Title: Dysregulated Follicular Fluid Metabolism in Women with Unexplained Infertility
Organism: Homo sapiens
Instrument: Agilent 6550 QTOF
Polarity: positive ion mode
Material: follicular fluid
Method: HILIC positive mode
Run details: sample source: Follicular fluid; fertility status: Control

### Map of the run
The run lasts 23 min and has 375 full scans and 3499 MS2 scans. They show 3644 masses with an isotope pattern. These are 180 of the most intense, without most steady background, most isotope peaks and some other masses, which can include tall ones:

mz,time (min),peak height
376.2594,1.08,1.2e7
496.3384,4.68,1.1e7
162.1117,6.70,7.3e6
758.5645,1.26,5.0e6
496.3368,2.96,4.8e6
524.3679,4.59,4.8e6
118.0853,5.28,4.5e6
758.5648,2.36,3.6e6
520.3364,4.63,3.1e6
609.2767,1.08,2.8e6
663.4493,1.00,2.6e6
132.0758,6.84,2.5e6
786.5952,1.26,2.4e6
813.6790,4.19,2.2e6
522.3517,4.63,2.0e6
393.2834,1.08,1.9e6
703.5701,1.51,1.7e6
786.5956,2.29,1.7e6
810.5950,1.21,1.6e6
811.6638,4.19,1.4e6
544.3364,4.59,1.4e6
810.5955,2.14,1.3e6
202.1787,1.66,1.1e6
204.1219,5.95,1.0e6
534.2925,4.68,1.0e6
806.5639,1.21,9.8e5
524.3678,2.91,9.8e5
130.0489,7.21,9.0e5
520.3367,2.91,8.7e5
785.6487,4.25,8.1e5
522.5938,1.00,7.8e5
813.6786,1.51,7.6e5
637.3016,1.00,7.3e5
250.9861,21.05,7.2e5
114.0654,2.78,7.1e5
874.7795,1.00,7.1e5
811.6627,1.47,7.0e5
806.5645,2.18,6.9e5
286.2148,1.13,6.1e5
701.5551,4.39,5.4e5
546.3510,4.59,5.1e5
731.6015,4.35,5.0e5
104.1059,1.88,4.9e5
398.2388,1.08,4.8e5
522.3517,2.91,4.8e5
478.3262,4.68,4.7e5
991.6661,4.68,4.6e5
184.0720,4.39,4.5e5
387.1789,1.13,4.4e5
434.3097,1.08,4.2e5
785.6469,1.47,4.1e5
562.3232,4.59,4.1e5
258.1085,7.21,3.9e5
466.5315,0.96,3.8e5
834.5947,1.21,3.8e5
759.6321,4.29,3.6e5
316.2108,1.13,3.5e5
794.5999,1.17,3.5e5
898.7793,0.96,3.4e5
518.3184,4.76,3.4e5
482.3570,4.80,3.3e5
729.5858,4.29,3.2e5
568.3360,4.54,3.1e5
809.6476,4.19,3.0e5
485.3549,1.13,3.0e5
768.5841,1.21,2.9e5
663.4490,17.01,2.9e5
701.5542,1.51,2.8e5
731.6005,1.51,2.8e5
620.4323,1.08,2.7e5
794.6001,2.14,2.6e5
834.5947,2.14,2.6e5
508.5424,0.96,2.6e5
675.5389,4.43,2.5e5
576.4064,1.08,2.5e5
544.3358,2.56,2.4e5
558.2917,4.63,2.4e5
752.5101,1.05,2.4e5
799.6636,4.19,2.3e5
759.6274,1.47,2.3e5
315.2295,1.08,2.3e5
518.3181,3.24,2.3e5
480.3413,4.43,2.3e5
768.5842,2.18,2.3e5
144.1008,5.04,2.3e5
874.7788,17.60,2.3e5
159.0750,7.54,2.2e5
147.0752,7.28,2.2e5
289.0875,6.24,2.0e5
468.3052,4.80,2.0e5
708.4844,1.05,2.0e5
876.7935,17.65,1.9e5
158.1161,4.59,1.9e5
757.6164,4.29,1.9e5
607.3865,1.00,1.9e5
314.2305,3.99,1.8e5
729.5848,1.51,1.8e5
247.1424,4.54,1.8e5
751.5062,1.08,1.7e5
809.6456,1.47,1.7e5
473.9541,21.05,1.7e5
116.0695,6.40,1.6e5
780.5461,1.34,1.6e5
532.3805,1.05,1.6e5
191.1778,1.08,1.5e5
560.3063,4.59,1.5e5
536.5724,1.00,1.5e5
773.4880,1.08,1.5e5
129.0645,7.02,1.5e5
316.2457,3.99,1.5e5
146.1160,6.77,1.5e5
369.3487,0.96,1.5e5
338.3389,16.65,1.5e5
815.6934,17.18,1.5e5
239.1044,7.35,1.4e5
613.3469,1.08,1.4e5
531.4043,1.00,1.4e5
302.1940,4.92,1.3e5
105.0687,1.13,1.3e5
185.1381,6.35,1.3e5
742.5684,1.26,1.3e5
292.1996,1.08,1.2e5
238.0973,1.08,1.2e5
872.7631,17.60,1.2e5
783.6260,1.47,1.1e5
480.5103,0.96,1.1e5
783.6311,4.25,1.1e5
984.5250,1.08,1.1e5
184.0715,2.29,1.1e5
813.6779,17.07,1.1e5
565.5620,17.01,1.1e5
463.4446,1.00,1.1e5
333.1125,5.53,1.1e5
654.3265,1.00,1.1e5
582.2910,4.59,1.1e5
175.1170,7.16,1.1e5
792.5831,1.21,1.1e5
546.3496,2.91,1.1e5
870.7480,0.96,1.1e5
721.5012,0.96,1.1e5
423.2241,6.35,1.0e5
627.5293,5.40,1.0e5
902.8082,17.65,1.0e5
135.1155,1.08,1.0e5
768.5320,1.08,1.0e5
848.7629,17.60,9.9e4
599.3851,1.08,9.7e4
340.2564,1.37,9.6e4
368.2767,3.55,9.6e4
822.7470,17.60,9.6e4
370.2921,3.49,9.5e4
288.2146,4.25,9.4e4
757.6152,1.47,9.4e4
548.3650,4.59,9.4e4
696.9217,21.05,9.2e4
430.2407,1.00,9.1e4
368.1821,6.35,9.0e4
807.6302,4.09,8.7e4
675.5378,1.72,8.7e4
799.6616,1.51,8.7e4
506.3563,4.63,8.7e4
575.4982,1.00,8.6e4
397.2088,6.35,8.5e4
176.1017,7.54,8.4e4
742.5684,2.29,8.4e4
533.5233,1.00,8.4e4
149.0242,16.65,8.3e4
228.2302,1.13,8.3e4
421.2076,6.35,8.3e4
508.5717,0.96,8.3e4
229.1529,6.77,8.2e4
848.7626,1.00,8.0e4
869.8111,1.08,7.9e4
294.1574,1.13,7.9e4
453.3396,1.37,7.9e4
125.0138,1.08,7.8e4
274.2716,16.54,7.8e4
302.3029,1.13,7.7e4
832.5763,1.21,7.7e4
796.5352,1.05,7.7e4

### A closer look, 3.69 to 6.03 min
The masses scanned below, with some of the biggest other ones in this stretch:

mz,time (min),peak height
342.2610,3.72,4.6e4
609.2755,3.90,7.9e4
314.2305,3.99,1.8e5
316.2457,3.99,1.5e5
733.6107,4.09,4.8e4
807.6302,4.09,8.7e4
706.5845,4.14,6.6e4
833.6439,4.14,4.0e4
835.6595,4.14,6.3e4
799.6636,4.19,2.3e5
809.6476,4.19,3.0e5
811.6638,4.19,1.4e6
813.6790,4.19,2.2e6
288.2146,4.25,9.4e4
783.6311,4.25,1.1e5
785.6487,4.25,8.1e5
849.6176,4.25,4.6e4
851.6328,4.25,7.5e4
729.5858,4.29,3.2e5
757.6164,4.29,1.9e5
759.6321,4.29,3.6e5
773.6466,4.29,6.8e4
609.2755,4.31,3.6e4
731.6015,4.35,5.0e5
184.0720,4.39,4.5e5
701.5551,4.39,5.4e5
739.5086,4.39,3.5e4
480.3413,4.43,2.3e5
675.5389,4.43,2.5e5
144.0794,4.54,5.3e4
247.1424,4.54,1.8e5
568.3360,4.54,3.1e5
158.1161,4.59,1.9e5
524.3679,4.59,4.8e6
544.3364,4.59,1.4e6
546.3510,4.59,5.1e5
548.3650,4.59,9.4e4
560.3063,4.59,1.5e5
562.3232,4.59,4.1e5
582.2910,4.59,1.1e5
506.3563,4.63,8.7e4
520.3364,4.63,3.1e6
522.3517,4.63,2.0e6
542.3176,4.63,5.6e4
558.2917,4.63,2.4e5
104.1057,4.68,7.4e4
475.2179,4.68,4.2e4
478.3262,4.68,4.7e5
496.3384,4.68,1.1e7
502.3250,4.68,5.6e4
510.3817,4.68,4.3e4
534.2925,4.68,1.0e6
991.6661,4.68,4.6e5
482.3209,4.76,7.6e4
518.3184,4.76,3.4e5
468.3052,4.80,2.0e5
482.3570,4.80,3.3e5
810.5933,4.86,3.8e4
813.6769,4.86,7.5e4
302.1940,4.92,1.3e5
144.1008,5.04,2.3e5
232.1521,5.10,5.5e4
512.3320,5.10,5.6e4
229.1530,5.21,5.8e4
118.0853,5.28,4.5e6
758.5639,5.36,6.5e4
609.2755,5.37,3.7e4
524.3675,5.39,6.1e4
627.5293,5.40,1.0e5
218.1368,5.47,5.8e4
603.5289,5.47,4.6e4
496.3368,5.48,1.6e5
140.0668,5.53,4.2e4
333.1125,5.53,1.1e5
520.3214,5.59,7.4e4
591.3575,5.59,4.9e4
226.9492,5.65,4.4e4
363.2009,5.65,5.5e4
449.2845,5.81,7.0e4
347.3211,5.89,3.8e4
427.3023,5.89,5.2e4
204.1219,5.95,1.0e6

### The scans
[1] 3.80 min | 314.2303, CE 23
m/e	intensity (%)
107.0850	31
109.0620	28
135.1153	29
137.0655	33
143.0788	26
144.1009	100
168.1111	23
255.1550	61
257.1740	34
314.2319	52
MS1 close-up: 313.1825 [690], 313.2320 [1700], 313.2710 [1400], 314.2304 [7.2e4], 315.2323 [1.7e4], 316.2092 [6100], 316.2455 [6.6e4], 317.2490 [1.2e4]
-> Low-mass fragments fit 144.1009 C7H14NO2+, 135.1153 C10H15+.

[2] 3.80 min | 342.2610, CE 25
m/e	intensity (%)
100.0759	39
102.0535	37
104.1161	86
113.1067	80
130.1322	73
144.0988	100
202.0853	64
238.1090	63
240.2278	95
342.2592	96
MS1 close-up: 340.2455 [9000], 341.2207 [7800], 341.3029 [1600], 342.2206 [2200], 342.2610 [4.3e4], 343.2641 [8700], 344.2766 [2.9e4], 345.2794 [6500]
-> Ion formula probably C19H36NO4+. The call may need more than this one scan. Much of the strong signal is not assigned to this ion.

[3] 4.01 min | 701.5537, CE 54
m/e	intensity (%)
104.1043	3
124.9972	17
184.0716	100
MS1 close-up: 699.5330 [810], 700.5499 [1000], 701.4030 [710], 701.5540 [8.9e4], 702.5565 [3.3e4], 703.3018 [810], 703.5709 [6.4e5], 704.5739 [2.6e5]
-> SM 34:2;O2, C39H77N2O6P, [M+H]+; sphingomyelin by its class-specific fragments.
Peak formulas, by exact mass: 184.0716 = C5H15NO4P+; 124.9972 = C4HN2O3+

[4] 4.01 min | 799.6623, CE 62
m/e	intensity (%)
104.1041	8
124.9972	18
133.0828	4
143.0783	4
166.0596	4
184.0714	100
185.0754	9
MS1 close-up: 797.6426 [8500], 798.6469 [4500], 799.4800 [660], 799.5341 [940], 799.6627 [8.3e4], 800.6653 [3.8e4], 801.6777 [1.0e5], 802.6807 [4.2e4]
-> [M+H]+ of SM 41:2;O2, C46H91N2O6P (rule-based lipid annotation).
Peak formulas, by exact mass: 184.0714 = C5H15NO4P+; 124.9972 = C4HN2O3+

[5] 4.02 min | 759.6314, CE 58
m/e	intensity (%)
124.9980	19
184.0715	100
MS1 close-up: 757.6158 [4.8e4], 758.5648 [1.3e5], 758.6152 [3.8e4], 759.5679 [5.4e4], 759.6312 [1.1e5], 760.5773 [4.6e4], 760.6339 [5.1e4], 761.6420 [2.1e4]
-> [M+H]+ of SM 38:1;O2, C43H87N2O6P (rule-based lipid annotation).
Peak formulas, by exact mass: 184.0715 = C5H15NO4P+; 124.9980 = C2H6O4P+

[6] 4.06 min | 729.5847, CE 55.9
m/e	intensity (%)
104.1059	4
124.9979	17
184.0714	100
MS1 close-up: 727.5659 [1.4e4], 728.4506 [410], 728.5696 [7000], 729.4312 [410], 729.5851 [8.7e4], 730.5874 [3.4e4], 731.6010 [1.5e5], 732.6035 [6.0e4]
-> sphingomyelin; SM 36:2;O2; C41H81N2O6P; [M+H]+.
Peak formulas, by exact mass: 184.0714 = C5H15NO4P+; 124.9979 = C2H6O4P+; 104.1059 = C5H14NO+

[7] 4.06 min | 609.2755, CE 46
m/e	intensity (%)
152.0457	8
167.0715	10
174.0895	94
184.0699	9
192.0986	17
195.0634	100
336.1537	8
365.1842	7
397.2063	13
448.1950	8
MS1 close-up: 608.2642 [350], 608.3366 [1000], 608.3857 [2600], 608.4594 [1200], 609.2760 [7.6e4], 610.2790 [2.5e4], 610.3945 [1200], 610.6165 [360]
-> Tentative: Reserpine (C33H40N2O9, [M+H]+), COc1cc(C(=O)OC2CC3CN4CCc5c([nH]c6cc(OC)ccc56)C4CC3C(C(=O)OC)C2OC)cc(OC)c1OC, or a close isomer.
Peak formulas, by exact mass: 195.0634 = C10H11O4+; 174.0895 = C11H12NO+; 167.0715 = C12H9N+•

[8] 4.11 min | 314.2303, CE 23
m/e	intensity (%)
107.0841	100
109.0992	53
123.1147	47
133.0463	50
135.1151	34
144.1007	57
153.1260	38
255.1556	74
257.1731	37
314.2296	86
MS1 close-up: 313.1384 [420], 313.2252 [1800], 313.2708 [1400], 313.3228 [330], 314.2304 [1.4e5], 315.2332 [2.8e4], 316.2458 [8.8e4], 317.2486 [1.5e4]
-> Ion formula C17H32NO4+; adduct and structure open.
Peak formulas, by exact mass: 314.2296 = precursor; 257.1731 = C14H25O4+ loss of C3H7N; 255.1556 = C14H23O4+ loss of C3H9N; 153.1260 = C10H17O+; 144.1007 = C7H14NO2+; 135.1151 = C10H15+; 123.1147 = C9H15+; 109.0992 = C8H13+; 107.0841 = C8H11+

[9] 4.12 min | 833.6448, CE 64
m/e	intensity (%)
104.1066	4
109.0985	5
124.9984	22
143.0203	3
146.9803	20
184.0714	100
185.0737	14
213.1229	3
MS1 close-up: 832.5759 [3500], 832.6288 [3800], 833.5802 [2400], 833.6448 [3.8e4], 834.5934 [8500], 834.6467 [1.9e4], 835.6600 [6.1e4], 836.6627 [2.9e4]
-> Ion formula probably C47H91N2NaO6P+.
Peak formulas, by exact mass: 146.9803 = C2H5NaO4P+; 104.1066 = C5H14NO+

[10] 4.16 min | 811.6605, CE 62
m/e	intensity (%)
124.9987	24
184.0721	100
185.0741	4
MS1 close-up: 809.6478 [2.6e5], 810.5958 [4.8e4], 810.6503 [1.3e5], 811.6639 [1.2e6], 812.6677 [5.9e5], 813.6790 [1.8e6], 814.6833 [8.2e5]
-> SM 42:3;O2, C47H91N2O6P, [M+H]+; sphingomyelin by its class-specific fragments.
Peak formulas, by exact mass: 184.0721 = C5H15NO4P+; 124.9987 = C2H6O4P+

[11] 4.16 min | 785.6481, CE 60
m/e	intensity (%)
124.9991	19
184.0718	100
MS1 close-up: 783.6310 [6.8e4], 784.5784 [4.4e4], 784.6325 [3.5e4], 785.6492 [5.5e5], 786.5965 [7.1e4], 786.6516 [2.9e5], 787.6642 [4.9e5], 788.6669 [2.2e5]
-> [M+H]+ of SM 40:2;O2, C45H89N2O6P (rule-based lipid annotation).
Peak formulas, by exact mass: 184.0718 = C5H15NO4P+; 124.9991 = C2H6O4P+

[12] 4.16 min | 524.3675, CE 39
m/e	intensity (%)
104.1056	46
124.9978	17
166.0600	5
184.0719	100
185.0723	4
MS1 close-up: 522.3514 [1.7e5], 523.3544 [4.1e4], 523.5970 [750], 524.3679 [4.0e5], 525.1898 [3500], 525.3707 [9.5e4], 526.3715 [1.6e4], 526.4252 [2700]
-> Level 3: LPC 18:0 | C26H54NO7P | [M+H]+. Branching and the place of the chain on the backbone are not determined.
Peak formulas, by exact mass: 184.0719 = C5H15NO4P+; 124.9978 = C2H6O4P+; 104.1056 = C5H14NO+

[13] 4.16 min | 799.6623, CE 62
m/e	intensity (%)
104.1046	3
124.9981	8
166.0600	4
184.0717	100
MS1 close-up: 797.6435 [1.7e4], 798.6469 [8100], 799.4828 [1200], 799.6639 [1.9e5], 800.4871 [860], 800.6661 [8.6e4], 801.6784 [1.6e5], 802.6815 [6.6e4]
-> Fragments are those of a sphingomyelin. Mass fits SM 41:2;O2, C46H91N2O6P, as [M+H]+.
Peak formulas, by exact mass: 184.0717 = C5H15NO4P+; 124.9981 = C2H6O4P+

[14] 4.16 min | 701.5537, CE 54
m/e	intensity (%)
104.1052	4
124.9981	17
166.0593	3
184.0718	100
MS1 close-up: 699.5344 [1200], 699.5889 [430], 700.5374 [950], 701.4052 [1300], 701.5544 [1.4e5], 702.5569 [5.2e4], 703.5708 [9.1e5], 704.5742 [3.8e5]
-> Level 3: SM 34:2;O2 | C39H77N2O6P | [M+H]+.
Peak formulas, by exact mass: 184.0718 = C5H15NO4P+; 124.9981 = C2H6O4P+; 104.1052 = C5H14NO+

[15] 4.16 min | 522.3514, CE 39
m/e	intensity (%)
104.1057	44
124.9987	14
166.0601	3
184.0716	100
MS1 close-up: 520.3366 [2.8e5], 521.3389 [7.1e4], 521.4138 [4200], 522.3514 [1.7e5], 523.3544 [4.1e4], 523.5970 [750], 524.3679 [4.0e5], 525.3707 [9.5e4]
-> LPC 18:1, C26H52NO7P, [M+H]+; lysophosphatidylcholine by its class-specific fragments.
Peak formulas, by exact mass: 184.0716 = C5H15NO4P+; 124.9987 = C2H6O4P+; 104.1057 = C5H14NO+

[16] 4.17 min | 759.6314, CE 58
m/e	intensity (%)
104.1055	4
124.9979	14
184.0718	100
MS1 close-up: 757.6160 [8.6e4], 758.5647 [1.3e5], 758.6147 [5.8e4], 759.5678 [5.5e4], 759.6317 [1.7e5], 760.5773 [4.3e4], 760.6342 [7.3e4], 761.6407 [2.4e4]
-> SM 38:1;O2, C43H87N2O6P, [M+H]+; sphingomyelin by its class-specific fragments.
Peak formulas, by exact mass: 184.0718 = C5H15NO4P+; 124.9979 = C2H6O4P+; 104.1055 = C5H14NO+

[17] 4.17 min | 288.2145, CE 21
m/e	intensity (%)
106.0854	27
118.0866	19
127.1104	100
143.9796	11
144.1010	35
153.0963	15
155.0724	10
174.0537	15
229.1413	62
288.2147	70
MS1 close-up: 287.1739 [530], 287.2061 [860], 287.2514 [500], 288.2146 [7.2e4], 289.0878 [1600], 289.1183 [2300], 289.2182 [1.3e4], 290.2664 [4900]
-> Ion formula C15H30NO4+; adduct and structure open.
Peak formulas, by exact mass: 288.2147 = precursor; 229.1413 = C12H21O4+ loss of C3H9N; 144.1010 = C7H14NO2+; 127.1104 = C8H15O+; 106.0854 = C4H12NO2+

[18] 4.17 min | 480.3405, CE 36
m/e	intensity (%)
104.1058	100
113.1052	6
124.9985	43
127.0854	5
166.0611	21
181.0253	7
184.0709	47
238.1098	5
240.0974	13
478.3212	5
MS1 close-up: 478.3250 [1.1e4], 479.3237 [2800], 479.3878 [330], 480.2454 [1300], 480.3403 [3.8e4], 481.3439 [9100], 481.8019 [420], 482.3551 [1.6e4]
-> Level 3: C24H50NO6P | [M+H]+ | LPC O-16:1 or isomer.
Peak formulas, by exact mass: 240.0974 = C8H19NO5P+; 184.0709 = C5H15NO4P+; 166.0611 = C5H13NO3P+; 124.9985 = C2H6O4P+; 104.1058 = C5H14NO+

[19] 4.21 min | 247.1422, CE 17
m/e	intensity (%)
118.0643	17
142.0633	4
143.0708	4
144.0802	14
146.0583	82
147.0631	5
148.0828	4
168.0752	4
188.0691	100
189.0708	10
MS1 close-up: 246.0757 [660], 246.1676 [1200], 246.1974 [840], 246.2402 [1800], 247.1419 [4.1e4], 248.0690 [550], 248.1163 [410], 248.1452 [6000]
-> Ion formula C14H19N2O2+; adduct and structure open.
Peak formulas, by exact mass: 188.0691 = C11H10NO2+ loss of C3H9N; 146.0583 = C9H8NO+; 144.0802 = C10H10N+; 142.0633 = C10H8N+; 118.0643 = C8H8N+

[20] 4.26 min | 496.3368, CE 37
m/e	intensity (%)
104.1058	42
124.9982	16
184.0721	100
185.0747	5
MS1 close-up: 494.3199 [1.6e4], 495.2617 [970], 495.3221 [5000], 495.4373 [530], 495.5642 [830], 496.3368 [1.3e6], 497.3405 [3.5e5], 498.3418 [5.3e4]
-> lysophosphatidylcholine; LPC 16:0; C24H50NO7P; [M+H]+.
Peak formulas, by exact mass: 184.0721 = C5H15NO4P+; 124.9982 = C2H6O4P+; 104.1058 = C5H14NO+

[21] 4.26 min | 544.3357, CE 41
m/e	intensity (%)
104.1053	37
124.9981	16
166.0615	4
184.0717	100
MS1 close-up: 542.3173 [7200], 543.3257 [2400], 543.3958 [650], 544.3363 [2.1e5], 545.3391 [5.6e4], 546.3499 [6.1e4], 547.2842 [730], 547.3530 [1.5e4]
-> Likely the lipid LPC 20:4 (C28H50NO7P, [M+H]+).
Peak formulas, by exact mass: 184.0717 = C5H15NO4P+; 166.0615 = C5H13NO3P+; 124.9981 = C2H6O4P+; 104.1053 = C5H14NO+

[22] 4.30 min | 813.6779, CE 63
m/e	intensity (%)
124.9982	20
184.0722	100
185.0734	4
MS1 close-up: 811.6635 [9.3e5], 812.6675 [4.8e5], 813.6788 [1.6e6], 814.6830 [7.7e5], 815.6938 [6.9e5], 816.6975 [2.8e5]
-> Lipid: SM 42:2;O2 (C47H93N2O6P, [M+H]+).
Peak formulas, by exact mass: 184.0722 = C5H15NO4P+; 124.9982 = C2H6O4P+

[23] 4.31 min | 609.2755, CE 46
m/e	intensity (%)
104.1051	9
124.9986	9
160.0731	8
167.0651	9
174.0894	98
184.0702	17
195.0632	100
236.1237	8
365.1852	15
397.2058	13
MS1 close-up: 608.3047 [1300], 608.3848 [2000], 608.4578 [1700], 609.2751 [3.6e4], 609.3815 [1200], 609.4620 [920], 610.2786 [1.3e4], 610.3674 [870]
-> [M+H]+ of C33H40N2O9: Reserpine, COC(=O)C1C2CC3c4[nH]c5cc(OC)ccc5c4CCN3CC2CC(OC(=O)c2cc(OC)c(OC)c(OC)c2)C1OC, or an isomer much like it.
Peak formulas, by exact mass: 397.2058 = C20H31NO7+•; 365.1852 = C27H25O+; 195.0632 = C10H11O4+; 174.0894 = C11H12NO+; 167.0651 = C4H11N2O5+; 160.0731 = C10H10NO+; 104.1051 = C5H14NO+
Possible structures for C33H40N2O9 [M+H]+ (probability): Reserpine, COC(=O)C1C2CC3c4[nH]c5cc(OC)ccc5c4CCN3CC2CC(OC(=O)c2cc(OC)c(OC)c(OC)c2)C1OC: 44%; Methoserpidine, COC(=O)C1C2CC3c4[nH]c5ccc(OC)cc5c4CCN3CC2CC(OC(=O)c2cc(OC)c(OC)c(OC)c2)C1OC: 9%; none of these: 47%

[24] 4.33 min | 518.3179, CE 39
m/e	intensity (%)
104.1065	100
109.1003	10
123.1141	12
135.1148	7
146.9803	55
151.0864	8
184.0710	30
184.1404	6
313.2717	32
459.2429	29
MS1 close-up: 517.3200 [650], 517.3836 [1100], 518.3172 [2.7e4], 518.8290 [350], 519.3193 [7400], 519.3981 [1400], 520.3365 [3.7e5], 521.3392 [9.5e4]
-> Appears at about the same time as scan 20, and together they fit one molecule, C24H50NO7P, as [M+H]+ there and [M+Na]+ here. Likely the lipid LPC 16:0 (C24H50NO7P, [M+Na]+).
Peak formulas, by exact mass: 459.2429 = C21H41NaO7P+ loss of C3H9N; 146.9803 = C2H5NaO4P+; 135.1148 = C10H15+; 109.1003 = C8H13+; 104.1065 = C5H14NO+

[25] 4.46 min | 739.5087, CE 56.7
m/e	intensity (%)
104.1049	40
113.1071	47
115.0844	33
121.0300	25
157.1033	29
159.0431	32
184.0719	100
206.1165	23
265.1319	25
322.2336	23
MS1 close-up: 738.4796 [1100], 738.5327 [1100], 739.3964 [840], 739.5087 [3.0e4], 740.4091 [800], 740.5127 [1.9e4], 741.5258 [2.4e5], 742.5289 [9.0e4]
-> This mass peaks at the same time as that of scan 3, and the two masses fit one molecule, C39H77N2O6P, as [M+H]+ there and [M+K]+ here. Lipid SM 34:2;O2 (C39H77N2O6P, [M+K]+); chains and positions are not fixed. Another ion of the same compound would help confirm this.
Peak formulas, by exact mass: 322.2336 = C19H32NO3+; 113.1071 = C6H13N2+; 104.1049 = C5H14NO+

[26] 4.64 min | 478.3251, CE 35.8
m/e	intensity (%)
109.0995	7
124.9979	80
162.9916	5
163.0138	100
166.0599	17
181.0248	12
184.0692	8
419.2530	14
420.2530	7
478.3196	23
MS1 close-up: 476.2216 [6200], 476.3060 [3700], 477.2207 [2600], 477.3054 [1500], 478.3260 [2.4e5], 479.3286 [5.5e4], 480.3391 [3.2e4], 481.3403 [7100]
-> Ion formula C24H49NO6P+; adduct and structure open.
Peak formulas, by exact mass: 478.3196 = precursor; 181.0248 = C5H10O5P+; 166.0599 = C9H10O3+•; 163.0138 = C5H8O4P+; 124.9979 = C2H6O4P+; 109.0995 = C8H13+

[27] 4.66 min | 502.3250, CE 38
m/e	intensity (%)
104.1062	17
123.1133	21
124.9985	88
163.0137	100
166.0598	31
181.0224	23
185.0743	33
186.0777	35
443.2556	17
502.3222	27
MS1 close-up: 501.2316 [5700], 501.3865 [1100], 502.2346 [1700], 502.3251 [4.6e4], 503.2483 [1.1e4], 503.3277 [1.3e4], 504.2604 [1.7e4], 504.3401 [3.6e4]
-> Ion formula C26H49NO6P+; adduct and structure open. Another ion of the same compound would help confirm this.
Peak formulas, by exact mass: 502.3222 = precursor; 166.0598 = C9H10O3+•; 163.0137 = C5H8O4P+; 124.9985 = C2H6O4P+; 104.1062 = C5H14NO+

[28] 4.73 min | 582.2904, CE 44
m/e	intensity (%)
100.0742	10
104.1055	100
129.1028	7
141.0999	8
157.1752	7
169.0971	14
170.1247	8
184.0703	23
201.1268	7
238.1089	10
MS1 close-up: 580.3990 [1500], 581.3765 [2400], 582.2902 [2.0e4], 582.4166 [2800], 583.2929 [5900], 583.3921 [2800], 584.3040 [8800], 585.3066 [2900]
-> This mass peaks at the same time as that of scan 21, and the two masses fit one molecule, C28H50NO7P, as [M+H]+ there and [M+K]+ here. So this ion is probably C28H50KNO7P+.
Peak formulas, by exact mass: 104.1055 = C5H14NO+; 100.0742 = C5H10NO+

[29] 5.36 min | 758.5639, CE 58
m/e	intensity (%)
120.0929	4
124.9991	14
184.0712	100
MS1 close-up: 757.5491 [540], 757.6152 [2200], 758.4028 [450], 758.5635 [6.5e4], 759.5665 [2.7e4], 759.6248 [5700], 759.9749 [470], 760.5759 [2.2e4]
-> PC 34:2, C42H80NO8P, [M+H]+; phosphatidylcholine by its class-specific fragments. Sum composition; the individual chains are not resolved.
Peak formulas, by exact mass: 184.0712 = C5H15NO4P+; 124.9991 = C2H6O4P+

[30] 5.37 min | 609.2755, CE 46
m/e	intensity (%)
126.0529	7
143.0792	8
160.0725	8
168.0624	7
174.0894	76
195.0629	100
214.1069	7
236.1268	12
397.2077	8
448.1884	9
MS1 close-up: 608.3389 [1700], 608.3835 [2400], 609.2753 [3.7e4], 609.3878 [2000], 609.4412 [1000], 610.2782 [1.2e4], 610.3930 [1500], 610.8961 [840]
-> [M+H]+ of C33H40N2O9: Reserpine, COC(=O)C1C2CC3c4[nH]c5cc(OC)ccc5c4CCN3CC2CC(OC(=O)c2cc(OC)c(OC)c(OC)c2)C1OC, or an isomer much like it. Likely class: Corynanthean-type alkaloids.
Peak formulas, by exact mass: 397.2077 = C23H29N2O4+; 195.0629 = C10H11O4+; 174.0894 = C11H12NO+; 143.0792 = C6H11N2O2+; 126.0529 = C6H8NO2+
Possible structures for C33H40N2O9 [M+H]+ (probability): Reserpine, COC(=O)C1C2CC3c4[nH]c5cc(OC)ccc5c4CCN3CC2CC(OC(=O)c2cc(OC)c(OC)c(OC)c2)C1OC: 44%; Methoserpidine, COC(=O)C1C2CC3c4[nH]c5ccc(OC)cc5c4CCN3CC2CC(OC(=O)c2cc(OC)c(OC)c(OC)c2)C1OC: 9%; none of these: 47%

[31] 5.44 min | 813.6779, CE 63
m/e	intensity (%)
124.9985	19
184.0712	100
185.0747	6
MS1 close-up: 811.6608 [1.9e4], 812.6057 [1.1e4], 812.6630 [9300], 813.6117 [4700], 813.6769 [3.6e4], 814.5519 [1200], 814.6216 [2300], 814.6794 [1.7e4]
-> [M+H]+ of SM 42:2;O2, C47H93N2O6P (rule-based lipid annotation).
Peak formulas, by exact mass: 184.0712 = C5H15NO4P+; 124.9985 = C2H6O4P+

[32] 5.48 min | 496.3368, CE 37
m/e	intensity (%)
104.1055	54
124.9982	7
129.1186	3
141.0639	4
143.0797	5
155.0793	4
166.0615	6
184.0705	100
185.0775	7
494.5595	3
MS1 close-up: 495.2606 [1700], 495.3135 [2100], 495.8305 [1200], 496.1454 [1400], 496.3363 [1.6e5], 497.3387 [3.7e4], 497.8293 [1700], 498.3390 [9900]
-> Fragments are those of a lysophosphatidylcholine. Mass fits LPC 16:0, C24H50NO7P, as [M+H]+. Branching and the place of the chain on the backbone are not determined.
Peak formulas, by exact mass: 184.0705 = C5H15NO4P+; 166.0615 = C5H13NO3P+; 124.9982 = C2H6O4P+; 104.1055 = C5H14NO+

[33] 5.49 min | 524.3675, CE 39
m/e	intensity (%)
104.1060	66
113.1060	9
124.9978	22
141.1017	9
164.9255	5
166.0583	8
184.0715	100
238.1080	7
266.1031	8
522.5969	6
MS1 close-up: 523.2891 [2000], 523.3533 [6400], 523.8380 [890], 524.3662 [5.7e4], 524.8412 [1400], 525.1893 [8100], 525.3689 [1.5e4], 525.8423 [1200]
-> [M+H]+ of LPC 18:0, C26H54NO7P (rule-based lipid annotation). The spectrum gives chain length, not branching or attachment site.
Peak formulas, by exact mass: 184.0715 = C5H15NO4P+; 124.9978 = C2H6O4P+; 104.1060 = C5H14NO+

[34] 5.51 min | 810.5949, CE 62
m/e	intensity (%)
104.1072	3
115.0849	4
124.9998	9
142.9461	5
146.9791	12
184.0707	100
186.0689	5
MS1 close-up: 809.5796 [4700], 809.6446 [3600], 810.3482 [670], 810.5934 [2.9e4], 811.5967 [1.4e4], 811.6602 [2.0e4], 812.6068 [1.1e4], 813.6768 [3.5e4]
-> C46H85NO8P+; most likely C46H84NO8P as [M+H]+. No structure assigned.
Peak formulas, by exact mass: 184.0707 = C5H15NO4P+

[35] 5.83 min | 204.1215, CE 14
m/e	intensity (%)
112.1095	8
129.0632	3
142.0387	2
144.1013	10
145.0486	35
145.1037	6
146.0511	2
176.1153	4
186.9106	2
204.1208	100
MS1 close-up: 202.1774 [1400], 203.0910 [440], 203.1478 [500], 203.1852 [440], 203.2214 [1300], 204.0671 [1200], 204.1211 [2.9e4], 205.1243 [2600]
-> Ion formula C9H18NO4+; adduct and structure open.
Peak formulas, by exact mass: 204.1208 = precursor; 145.0486 = C6H9O4+ loss of C3H9N; 144.1013 = C7H14NO2+ loss of C2H4O2

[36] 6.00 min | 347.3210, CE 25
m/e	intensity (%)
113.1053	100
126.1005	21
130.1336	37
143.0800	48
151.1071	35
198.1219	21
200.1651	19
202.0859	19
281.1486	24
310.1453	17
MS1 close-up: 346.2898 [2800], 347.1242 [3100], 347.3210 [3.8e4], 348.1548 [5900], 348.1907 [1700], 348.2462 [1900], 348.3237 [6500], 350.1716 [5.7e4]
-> Low-mass fragments fit 143.0800 C6H11N2O2+.

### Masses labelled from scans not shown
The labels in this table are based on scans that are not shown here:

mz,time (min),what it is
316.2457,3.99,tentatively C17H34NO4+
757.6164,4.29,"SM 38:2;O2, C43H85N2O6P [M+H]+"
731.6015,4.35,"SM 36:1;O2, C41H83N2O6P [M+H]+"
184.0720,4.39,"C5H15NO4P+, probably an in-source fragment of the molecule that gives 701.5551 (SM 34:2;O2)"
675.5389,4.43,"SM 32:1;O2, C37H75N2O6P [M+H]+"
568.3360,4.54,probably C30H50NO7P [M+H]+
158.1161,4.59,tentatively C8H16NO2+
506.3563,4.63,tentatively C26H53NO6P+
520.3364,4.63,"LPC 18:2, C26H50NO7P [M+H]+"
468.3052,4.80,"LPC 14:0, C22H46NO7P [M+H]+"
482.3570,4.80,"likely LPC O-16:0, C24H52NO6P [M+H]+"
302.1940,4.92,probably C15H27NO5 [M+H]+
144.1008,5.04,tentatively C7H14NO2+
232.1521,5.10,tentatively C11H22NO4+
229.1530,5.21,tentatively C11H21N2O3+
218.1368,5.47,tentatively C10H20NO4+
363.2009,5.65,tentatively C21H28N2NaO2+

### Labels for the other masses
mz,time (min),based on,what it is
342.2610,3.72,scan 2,tentatively C19H36NO4+ (the spectrum may be mixed)
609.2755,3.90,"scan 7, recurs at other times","tentatively Reserpine or an isomer, C33H40N2O9 [M+H]+, often an added standard (perhaps background, or a peak's tail)"
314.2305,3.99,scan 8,C17H32NO4+
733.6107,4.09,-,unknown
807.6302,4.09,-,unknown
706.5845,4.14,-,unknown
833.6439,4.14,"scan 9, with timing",probably [M+Na]+ of the molecule that gives 811.6638 (SM 42:3;O2)
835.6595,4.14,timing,probably [M+Na]+ of the molecule that gives 813.6790 (SM 42:2;O2)
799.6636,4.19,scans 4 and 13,"SM 41:2;O2, C46H91N2O6P [M+H]+"
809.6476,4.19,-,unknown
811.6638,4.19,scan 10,"SM 42:3;O2, C47H91N2O6P [M+H]+"
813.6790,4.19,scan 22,"SM 42:2;O2, C47H93N2O6P [M+H]+"
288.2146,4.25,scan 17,C15H30NO4+
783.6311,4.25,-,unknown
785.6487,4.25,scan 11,"SM 40:2;O2, C45H89N2O6P [M+H]+"
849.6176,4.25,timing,probably [M+K]+ of the molecule that gives 811.6638 (SM 42:3;O2)
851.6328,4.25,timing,probably [M+K]+ of the molecule that gives 813.6790 (SM 42:2;O2)
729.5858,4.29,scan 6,"SM 36:2;O2, C41H81N2O6P [M+H]+"
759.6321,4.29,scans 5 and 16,"SM 38:1;O2, C43H87N2O6P [M+H]+"
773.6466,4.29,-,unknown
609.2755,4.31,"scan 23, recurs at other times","Reserpine or an isomer, C33H40N2O9 [M+H]+, often an added standard (perhaps background, or a peak's tail)"
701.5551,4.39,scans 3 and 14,"SM 34:2;O2, C39H77N2O6P [M+H]+"
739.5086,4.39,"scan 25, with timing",probably [M+K]+ of the molecule that gives 701.5551 (SM 34:2;O2)
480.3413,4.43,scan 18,"tentatively LPC O-16:1 or an isomer, C24H50NO6P [M+H]+"
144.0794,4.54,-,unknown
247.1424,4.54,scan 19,C14H19N2O2+
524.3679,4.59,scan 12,"LPC 18:0, C26H54NO7P [M+H]+"
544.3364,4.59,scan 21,"likely LPC 20:4, C28H50NO7P [M+H]+"
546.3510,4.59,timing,probably [M+Na]+ of the molecule that gives 524.3679 (LPC 18:0)
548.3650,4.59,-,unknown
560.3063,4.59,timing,probably [M+K]+ of the molecule that gives 522.3517 (LPC 18:1)
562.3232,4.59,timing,probably [M+K]+ of the molecule that gives 524.3679 (LPC 18:0)
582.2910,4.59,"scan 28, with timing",probably [M+K]+ of the molecule that gives 544.3364 (likely LPC 20:4)
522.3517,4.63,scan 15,"LPC 18:1, C26H52NO7P [M+H]+"
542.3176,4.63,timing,probably [M+Na]+ of the molecule that gives 520.3364 (LPC 18:2)
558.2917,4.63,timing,probably [M+K]+ of the molecule that gives 520.3364 (LPC 18:2)
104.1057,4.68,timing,probably an in-source fragment of the molecule that gives 522.3517 (LPC 18:1)
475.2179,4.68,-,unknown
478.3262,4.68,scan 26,C24H49NO6P+
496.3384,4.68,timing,probably [M+H]+ of the molecule that gives 518.3184 (likely LPC 16:0)
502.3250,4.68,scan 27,probably C26H49NO6P+
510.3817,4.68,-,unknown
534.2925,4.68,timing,probably [M+K]+ of the molecule that gives 518.3184 (likely LPC 16:0)
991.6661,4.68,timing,probably [2M+H]+ of the molecule that gives 518.3184 (likely LPC 16:0)
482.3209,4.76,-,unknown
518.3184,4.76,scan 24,"likely LPC 16:0, C24H50NO7P [M+Na]+"
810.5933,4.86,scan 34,probably C46H84NO8P [M+H]+
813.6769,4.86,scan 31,"SM 42:2;O2, C47H93N2O6P [M+H]+"
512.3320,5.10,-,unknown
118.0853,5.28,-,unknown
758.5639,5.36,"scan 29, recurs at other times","PC 34:2, C42H80NO8P [M+H]+ (perhaps background, or a peak's tail)"
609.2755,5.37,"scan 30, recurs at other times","Reserpine or an isomer, C33H40N2O9 [M+H]+, often an added standard (perhaps background, or a peak's tail)"
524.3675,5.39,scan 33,"LPC 18:0, C26H54NO7P [M+H]+"
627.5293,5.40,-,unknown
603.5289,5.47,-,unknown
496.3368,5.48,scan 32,"LPC 16:0, C24H50NO7P [M+H]+"
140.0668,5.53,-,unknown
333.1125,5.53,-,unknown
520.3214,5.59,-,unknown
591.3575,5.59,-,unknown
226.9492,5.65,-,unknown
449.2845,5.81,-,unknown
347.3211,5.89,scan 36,unknown
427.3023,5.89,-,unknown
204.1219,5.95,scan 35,C9H18NO4+

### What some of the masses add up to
- At 4.19 min, 3 masses probably come from one molecule, SM 42:2;O2 (C47H93N2O6P): 813.6790 [M+H]+, 835.6595 [M+Na]+ and 851.6328 [M+K]+.
- At 4.19 min, 3 masses probably come from one molecule, SM 42:3;O2 (C47H91N2O6P): 811.6638 [M+H]+, 833.6439 [M+Na]+ and 849.6176 [M+K]+.
- At 4.39 min, 3 masses probably come from one molecule, SM 34:2;O2 (C39H77N2O6P): 701.5551 [M+H]+, 739.5086 [M+K]+ and 184.0720 fragment.
- At 4.59 min, 3 masses probably come from one molecule, LPC 18:0 (C26H54NO7P): 524.3679 [M+H]+, 546.3510 [M+Na]+ and 562.3232 [M+K]+.
- At 4.59 min, 2 masses probably come from one molecule, likely LPC 20:4 (C28H50NO7P): 544.3364 [M+H]+ and 582.2910 [M+K]+.
- At 4.63 min, 3 masses probably come from one molecule, LPC 18:1 (C26H52NO7P): 522.3517 [M+H]+, 560.3063 [M+K]+ and 104.1057 fragment.
- At 4.63 min, 3 masses probably come from one molecule, LPC 18:2 (C26H50NO7P): 520.3364 [M+H]+, 542.3176 [M+Na]+ and 558.2917 [M+K]+.
- At 4.76 min, 4 masses probably come from one molecule, likely LPC 16:0 (C24H50NO7P): 518.3184 [M+Na]+, 496.3384 [M+H]+, 534.2925 [M+K]+ and 991.6661 [2M+H]+.